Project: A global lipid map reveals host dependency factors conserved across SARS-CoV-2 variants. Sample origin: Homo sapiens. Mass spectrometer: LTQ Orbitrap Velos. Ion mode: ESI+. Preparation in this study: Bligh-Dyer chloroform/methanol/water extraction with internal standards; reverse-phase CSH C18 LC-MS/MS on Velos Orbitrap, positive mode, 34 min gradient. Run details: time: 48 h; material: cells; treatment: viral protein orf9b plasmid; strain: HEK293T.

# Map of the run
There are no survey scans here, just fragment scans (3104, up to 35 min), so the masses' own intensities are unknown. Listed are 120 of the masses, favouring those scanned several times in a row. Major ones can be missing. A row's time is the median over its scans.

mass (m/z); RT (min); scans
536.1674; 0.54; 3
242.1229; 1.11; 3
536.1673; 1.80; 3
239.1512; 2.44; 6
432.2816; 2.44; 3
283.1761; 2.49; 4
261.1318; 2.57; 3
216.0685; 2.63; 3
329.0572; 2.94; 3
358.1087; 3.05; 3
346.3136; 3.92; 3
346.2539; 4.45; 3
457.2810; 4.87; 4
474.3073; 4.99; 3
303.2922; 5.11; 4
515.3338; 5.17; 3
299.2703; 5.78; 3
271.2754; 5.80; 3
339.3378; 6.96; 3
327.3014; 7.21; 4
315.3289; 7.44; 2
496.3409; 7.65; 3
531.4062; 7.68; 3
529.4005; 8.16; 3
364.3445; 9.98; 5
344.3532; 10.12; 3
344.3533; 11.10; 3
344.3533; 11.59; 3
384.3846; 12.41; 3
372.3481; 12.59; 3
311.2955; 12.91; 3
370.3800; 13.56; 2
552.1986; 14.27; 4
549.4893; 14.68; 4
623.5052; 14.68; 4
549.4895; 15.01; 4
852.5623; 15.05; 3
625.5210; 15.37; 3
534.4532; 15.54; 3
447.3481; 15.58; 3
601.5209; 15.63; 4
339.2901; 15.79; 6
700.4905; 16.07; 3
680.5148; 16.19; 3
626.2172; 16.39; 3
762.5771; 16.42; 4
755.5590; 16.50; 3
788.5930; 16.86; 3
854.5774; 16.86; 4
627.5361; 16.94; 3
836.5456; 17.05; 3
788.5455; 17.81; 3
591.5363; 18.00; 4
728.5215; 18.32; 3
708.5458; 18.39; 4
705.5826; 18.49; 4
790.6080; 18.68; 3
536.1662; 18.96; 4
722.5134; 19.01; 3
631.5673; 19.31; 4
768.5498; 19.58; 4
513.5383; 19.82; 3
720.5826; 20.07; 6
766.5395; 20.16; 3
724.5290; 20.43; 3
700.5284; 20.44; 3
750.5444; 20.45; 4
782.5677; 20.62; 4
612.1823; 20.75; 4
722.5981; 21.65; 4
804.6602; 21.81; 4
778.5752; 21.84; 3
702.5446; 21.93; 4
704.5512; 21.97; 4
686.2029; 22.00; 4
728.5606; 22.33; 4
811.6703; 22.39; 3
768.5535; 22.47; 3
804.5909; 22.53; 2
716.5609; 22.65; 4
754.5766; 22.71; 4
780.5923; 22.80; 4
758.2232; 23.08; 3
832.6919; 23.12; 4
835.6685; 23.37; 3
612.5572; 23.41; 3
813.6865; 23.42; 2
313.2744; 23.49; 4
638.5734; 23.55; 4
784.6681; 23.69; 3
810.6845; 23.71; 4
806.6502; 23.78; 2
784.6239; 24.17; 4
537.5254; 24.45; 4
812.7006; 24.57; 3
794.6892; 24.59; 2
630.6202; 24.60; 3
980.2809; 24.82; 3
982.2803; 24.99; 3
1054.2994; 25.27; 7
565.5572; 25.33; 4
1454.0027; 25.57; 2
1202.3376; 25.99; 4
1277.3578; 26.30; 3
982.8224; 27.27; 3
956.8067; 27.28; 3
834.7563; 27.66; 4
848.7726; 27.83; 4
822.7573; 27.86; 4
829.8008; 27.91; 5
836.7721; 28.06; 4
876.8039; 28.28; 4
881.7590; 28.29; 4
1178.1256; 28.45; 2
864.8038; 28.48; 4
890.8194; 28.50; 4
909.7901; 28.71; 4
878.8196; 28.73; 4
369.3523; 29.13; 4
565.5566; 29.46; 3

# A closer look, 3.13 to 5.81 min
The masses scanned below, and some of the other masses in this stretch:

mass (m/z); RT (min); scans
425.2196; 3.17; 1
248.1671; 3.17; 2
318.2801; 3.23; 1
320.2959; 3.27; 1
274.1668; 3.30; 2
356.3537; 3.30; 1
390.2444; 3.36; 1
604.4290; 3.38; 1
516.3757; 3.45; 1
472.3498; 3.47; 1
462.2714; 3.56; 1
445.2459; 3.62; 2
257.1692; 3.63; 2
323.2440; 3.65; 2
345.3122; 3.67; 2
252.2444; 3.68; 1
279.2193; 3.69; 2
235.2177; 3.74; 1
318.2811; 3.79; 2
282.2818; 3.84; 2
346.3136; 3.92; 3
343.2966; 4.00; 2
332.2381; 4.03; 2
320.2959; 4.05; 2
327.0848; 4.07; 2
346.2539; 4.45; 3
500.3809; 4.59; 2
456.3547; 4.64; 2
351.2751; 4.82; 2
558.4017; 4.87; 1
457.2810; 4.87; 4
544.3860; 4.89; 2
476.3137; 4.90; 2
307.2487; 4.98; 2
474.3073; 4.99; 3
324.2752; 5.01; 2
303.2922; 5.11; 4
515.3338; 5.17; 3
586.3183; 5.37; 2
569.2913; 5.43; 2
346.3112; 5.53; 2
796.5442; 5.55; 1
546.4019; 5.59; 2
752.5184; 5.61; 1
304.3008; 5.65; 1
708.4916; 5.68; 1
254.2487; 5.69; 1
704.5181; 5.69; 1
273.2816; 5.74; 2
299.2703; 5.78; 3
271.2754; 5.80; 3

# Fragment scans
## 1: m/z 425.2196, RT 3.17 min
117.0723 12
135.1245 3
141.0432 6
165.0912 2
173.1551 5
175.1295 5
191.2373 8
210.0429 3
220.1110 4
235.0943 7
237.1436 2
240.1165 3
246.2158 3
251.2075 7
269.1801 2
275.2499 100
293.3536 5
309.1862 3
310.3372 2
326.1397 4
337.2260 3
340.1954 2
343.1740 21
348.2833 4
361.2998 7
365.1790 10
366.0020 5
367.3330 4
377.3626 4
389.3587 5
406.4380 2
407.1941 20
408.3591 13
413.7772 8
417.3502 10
Best ion formula, uncertain: C23H29N4O4+. This scan alone may not settle the call. Much of the strong signal is not assigned to this ion.

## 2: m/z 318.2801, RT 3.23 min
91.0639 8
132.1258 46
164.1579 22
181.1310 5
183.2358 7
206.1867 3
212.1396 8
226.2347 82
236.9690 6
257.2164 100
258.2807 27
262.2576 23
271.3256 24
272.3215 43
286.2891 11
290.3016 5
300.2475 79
Best ion formula, uncertain: C21H36NO+. This scan alone may not settle the call. Much of the strong signal is not assigned to this ion.

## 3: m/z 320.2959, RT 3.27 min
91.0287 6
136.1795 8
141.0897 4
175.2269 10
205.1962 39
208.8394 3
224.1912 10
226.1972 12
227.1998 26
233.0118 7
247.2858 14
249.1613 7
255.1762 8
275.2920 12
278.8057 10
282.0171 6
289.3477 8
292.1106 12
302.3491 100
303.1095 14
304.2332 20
Best ion formula, uncertain: C21H38NO+. This scan alone may not settle the call. Much of the strong signal is not assigned to this ion.

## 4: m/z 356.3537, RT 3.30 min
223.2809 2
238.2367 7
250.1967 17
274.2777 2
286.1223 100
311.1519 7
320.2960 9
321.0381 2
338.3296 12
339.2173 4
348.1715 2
Best ion formula, uncertain: C22H46NO2+. This scan alone may not settle the call. Much of the strong signal is not assigned to this ion.

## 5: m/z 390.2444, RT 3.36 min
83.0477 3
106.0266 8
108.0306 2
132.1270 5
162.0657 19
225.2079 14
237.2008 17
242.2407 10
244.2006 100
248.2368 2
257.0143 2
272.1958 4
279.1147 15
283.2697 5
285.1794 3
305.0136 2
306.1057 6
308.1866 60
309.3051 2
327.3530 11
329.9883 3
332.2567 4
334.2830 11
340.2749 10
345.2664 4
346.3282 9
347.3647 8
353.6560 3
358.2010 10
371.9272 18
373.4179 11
Best ion formula, uncertain: C26H32NO2+. This scan alone may not settle the call. Much of the strong signal is not assigned to this ion.

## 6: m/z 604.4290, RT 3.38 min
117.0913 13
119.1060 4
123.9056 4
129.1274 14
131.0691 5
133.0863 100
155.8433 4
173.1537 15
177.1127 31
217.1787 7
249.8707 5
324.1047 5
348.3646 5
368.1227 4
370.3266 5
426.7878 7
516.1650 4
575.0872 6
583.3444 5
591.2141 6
By mass alone: 133.0863 C6H13O3+, 129.1274 C8H17O+, 117.0913 C6H13O2+. Commonly read as 133.0863 (polyethylene glycol unit), though other structures fit.

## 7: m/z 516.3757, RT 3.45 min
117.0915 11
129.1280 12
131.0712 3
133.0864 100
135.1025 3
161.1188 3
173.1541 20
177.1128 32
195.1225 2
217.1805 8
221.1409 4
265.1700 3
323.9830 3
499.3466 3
Tentatively CCCCCCOCCOCCOCCOCCOCCOCCOCCOCCOCCO (C24H50O10, [M+NH4]+). Estimated probability 0.62. Class: Organooxygen compounds.
Peak formulas, by exact mass:
  217.1805: C12H25O3+
  177.1128: C8H17O4+
  173.1541: C10H21O2+
  133.0864: C6H13O3+
  129.1280: C8H17O+
  117.0915: C6H13O2+
Candidates for C24H50O10 [M+NH4]+, with the chance of each:
  CCCCCCOCCOCCOCCOCCOCCOCCOCCOCCOCCO (0.62)
  CCC(C)CCOCCOCCOCCOCCOCCOCCOCCOCCOCCO (in silico) (0.03)
  none of these (0.35)

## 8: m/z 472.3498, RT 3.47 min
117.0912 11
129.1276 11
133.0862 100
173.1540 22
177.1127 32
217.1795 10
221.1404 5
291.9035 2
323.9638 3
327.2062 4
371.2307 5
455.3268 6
Tentatively CCCCCCOCCOCCOCCOCCOCCOCCOCCOCCO (C22H46O9, [M+NH4]+). Estimated probability 0.66. Class: Organooxygen compounds.
Peak formulas, by exact mass:
  177.1127: C8H17O4+
  173.1540: C10H21O2+
  133.0862: C6H13O3+
  129.1276: C8H17O+
  117.0912: C6H13O2+
Candidates for C22H46O9 [M+NH4]+, with the chance of each:
  CCCCCCOCCOCCOCCOCCOCCOCCOCCOCCO (0.66)
  CCC(C)CCOCCOCCOCCOCCOCCOCCOCCOCCO (0.08)
  none of these (0.26)

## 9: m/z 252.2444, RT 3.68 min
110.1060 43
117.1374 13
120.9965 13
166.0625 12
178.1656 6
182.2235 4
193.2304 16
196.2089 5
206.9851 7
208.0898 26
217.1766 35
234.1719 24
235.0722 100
Best ion formula, uncertain: C15H30N3+. Another ion of the same compound would help confirm this. Much of the strong signal is not assigned to this ion.

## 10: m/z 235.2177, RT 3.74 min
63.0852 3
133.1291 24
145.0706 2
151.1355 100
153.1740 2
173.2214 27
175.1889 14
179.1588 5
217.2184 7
Best ion formula, uncertain: C15H27N2+. Estimated probability 0.76.

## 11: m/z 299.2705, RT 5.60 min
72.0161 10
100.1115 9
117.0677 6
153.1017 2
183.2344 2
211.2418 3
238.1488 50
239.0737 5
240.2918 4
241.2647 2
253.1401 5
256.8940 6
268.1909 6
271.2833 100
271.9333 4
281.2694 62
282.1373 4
Best ion formula, uncertain: C17H35N2O2+. This scan alone may not settle the call. Much of the strong signal is not assigned to this ion.

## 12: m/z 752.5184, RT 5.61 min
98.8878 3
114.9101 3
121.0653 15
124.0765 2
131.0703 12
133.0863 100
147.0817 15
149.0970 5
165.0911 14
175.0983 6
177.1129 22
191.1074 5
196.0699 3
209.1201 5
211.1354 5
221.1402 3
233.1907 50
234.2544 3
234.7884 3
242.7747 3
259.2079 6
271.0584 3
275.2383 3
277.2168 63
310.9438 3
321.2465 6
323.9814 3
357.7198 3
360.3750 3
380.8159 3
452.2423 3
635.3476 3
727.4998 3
[M+NH4]+ of C38H70O13; a weak lead is CC(C)(C)CC(C)(C)c1ccc(OCCOCCOCCOCCOCCOCCOCCOCCOCCOCCOCCOCCO)cc1 or something close to it. Estimated probability 0.51.
Peak formulas, by exact mass:
  277.2168: C18H29O2+
  233.1907: C16H25O+
  191.1074: C12H15O2+
  177.1129: C8H17O4+
  165.0911: C10H13O2+
  149.0970: C10H13O+
  147.0817: C10H11O+
  133.0863: C6H13O3+
  131.0703: C6H11O3+
  121.0653: C8H9O+
Candidates for C38H70O13 [M+NH4]+, with the chance of each:
  CC(C)(C)CC(C)(C)c1ccc(OCCOCCOCCOCCOCCOCCOCCOCCOCCOCCOCCOCCO)cc1 (0.42)
  CCCCCCCCc1ccc(OCCOCCOCCOCCOCCOCCOCCOCCOCCOCCOCCOCCO)cc1 (0.17)
  none of these (0.41)

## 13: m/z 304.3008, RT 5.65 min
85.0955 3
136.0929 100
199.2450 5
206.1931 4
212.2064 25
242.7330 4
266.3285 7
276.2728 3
Best ion formula, uncertain: C21H38N+. This scan alone may not settle the call. Much of the strong signal is not assigned to this ion.

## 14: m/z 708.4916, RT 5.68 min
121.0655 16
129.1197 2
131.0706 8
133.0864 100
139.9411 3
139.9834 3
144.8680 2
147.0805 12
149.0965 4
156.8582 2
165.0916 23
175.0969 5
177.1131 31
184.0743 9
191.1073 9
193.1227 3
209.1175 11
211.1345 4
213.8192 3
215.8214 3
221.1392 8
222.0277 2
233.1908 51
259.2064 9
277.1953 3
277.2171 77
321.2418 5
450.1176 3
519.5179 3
Ion C36H70NO12+, likely [M+NH4]+ of C36H66O12; structure open. Estimated probability 0.89.
Peak formulas, by exact mass:
  277.2171: C18H29O2+
  259.2064: C18H27O+
  233.1908: C16H25O+
  221.1392: C10H21O5+
  211.1345: C12H19O3+
  209.1175: C12H17O3+
  191.1073: C12H15O2+
  177.1131: C8H17O4+
  175.0969: C8H15O4+
  165.0916: C10H13O2+
  149.0965: C10H13O+
  147.0805: C10H11O+
  133.0864: C6H13O3+
  131.0706: C6H11O3+
  121.0655: C8H9O+
Candidates for C36H66O12 [M+NH4]+, with the chance of each:
  Octoxynol-11, CC(C)(C)CC(C)(C)c1ccc(OCCOCCOCCOCCOCCOCCOCCOCCOCCOCCOCCO)cc1 (0.44)
  CCCCCCCCc1ccc(OCCOCCOCCOCCOCCOCCOCCOCCOCCOCCOCCO)cc1 (0.20)
  none of these (0.36)

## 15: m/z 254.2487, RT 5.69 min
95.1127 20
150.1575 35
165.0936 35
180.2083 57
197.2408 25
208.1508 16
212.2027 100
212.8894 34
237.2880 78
Best ion formula, uncertain: C16H32NO+. Much of the strong signal is not assigned to this ion.

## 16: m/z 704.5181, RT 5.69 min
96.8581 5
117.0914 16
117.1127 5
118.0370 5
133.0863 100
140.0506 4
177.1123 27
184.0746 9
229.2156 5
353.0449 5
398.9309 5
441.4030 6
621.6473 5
[M+NH4]+ of C34H70O13; a weak lead is CCCCCCCCCCOCCOCCOCCOCCOCCOCCOCCOCCOCCOCCOCCOCCO or something close to it. Estimated probability 0.54. Class: Organooxygen compounds.
Peak formulas, by exact mass:
  177.1123: C8H17O4+
  133.0863: C6H13O3+
  117.0914: C6H13O2+

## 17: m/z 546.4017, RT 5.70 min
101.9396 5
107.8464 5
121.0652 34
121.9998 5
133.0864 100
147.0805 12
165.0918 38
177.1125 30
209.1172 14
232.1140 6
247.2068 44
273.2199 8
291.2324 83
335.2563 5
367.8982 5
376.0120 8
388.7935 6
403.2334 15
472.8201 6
[M+NH4]+ of C29H52O8; a weak lead is CCCCCCCCCc1ccc(OCCOCCOCCOCCOCCOCCOCCO)cc1 or something close to it. Estimated probability 0.51.
Peak formulas, by exact mass:
  403.2334: C20H35O8+ loss of C9H21N
  291.2324: C19H31O2+
  247.2068: C17H27O+
  209.1172: C12H17O3+
  165.0918: C10H13O2+
  147.0805: C10H11O+
  121.0652: C8H9O+
Candidates for C29H52O8 [M+NH4]+, with the chance of each:
  CCCCCCCCCc1ccc(OCCOCCOCCOCCOCCOCCOCCO)cc1 (0.21)
  CCCCCCC(C)(C)c1ccc(OCCOCCOCCOCCOCCOCCOCCO)cc1 (0.17)
  none of these (0.62)

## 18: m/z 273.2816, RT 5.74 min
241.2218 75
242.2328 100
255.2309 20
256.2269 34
Best ion formula, uncertain: C16H35N2O+. What was isolated is the M+2 isotope of that ion.

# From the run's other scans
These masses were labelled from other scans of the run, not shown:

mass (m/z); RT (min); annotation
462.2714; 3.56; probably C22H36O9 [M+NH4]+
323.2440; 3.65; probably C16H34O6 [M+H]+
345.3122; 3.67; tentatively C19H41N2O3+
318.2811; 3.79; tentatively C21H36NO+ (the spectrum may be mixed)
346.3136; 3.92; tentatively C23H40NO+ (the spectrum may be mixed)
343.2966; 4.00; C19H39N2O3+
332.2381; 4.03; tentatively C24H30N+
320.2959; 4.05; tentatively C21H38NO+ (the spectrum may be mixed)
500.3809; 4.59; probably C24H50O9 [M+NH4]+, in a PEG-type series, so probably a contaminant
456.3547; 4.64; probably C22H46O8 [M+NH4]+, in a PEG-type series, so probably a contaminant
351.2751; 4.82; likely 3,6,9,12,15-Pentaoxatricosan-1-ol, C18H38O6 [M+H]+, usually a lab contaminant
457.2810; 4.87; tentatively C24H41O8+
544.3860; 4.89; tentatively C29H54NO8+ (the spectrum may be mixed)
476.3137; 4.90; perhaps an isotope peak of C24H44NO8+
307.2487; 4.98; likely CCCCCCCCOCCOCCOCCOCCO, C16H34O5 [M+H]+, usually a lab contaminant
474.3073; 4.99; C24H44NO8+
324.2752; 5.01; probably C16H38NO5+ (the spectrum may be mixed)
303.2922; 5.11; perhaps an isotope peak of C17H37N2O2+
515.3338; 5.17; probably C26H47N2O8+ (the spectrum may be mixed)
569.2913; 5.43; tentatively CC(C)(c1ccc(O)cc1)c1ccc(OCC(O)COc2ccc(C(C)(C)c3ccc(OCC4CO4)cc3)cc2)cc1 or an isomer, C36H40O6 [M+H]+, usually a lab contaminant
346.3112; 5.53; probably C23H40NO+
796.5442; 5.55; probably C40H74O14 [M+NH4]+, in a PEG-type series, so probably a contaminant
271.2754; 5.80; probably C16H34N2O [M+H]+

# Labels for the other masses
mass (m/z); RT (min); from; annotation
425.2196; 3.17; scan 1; tentatively C23H29N4O4+ (the spectrum may be mixed)
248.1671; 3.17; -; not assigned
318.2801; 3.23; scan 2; tentatively C21H36NO+ (the spectrum may be mixed)
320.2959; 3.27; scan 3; tentatively C21H38NO+ (the spectrum may be mixed)
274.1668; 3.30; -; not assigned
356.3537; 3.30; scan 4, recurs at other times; tentatively C22H46NO2+ (the spectrum may be mixed) (perhaps background, or a peak's tail)
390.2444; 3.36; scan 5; tentatively C26H32NO2+ (the spectrum may be mixed)
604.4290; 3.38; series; likely a PEG-type polymer or detergent, one of a series with steps of C2H4O
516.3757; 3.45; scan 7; tentatively CCCCCCOCCOCCOCCOCCOCCOCCOCCOCCOCCO, C24H50O10 [M+NH4]+, usually a lab contaminant
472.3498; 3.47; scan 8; tentatively CCCCCCOCCOCCOCCOCCOCCOCCOCCOCCO, C22H46O9 [M+NH4]+, usually a lab contaminant
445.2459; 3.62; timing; probably [M+H]+ of the molecule that gives 462.2714 (C22H36O9)
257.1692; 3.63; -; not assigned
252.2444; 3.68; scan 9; tentatively C15H30N3+ (the spectrum may be mixed)
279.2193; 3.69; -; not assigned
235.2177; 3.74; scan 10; tentatively C15H27N2+
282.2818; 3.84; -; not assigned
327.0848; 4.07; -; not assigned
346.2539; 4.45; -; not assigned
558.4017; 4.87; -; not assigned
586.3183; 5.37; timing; probably [M+NH4]+ of the molecule that gives 569.2913 (C36H40O6), usually a lab contaminant
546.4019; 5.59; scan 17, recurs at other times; tentatively CCCCCCCCCc1ccc(OCCOCCOCCOCCOCCOCCOCCO)cc1 or an isomer, C29H52O8 [M+NH4]+, usually a lab contaminant (perhaps background, or a peak's tail)
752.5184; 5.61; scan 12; tentatively CC(C)(C)CC(C)(C)c1ccc(OCCOCCOCCOCCOCCOCCOCCOCCOCCOCCOCCOCCO)cc1 or an isomer, C38H70O13 [M+NH4]+, usually a lab contaminant
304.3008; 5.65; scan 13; tentatively C21H38N+ (the spectrum may be mixed)
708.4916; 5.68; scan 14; probably C36H66O12 [M+NH4]+, in a PEG-type series, so probably a contaminant
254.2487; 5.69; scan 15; tentatively C16H32NO+ (the spectrum may be mixed)
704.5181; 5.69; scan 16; tentatively CCCCCCCCCCOCCOCCOCCOCCOCCOCCOCCOCCOCCOCCOCCOCCO or an isomer, C34H70O13 [M+NH4]+, usually a lab contaminant
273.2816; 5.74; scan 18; perhaps an isotope peak of C16H35N2O+
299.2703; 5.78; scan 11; tentatively C17H35N2O2+ (the spectrum may be mixed)

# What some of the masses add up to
- At 3.56 min, 2 masses probably come from one molecule, C22H36O9: 462.2714 [M+NH4]+ and 445.2459 [M+H]+.
- At 5.43 min, 2 masses probably come from one molecule, tentatively CC(C)(c1ccc(O)cc1)c1ccc(OCC(O)COc2ccc(C(C)(C)c3ccc(OCC4CO4)cc3)cc2)cc1 or an isomer (C36H40O6), usually a lab contaminant: 569.2913 [M+H]+ and 586.3183 [M+NH4]+.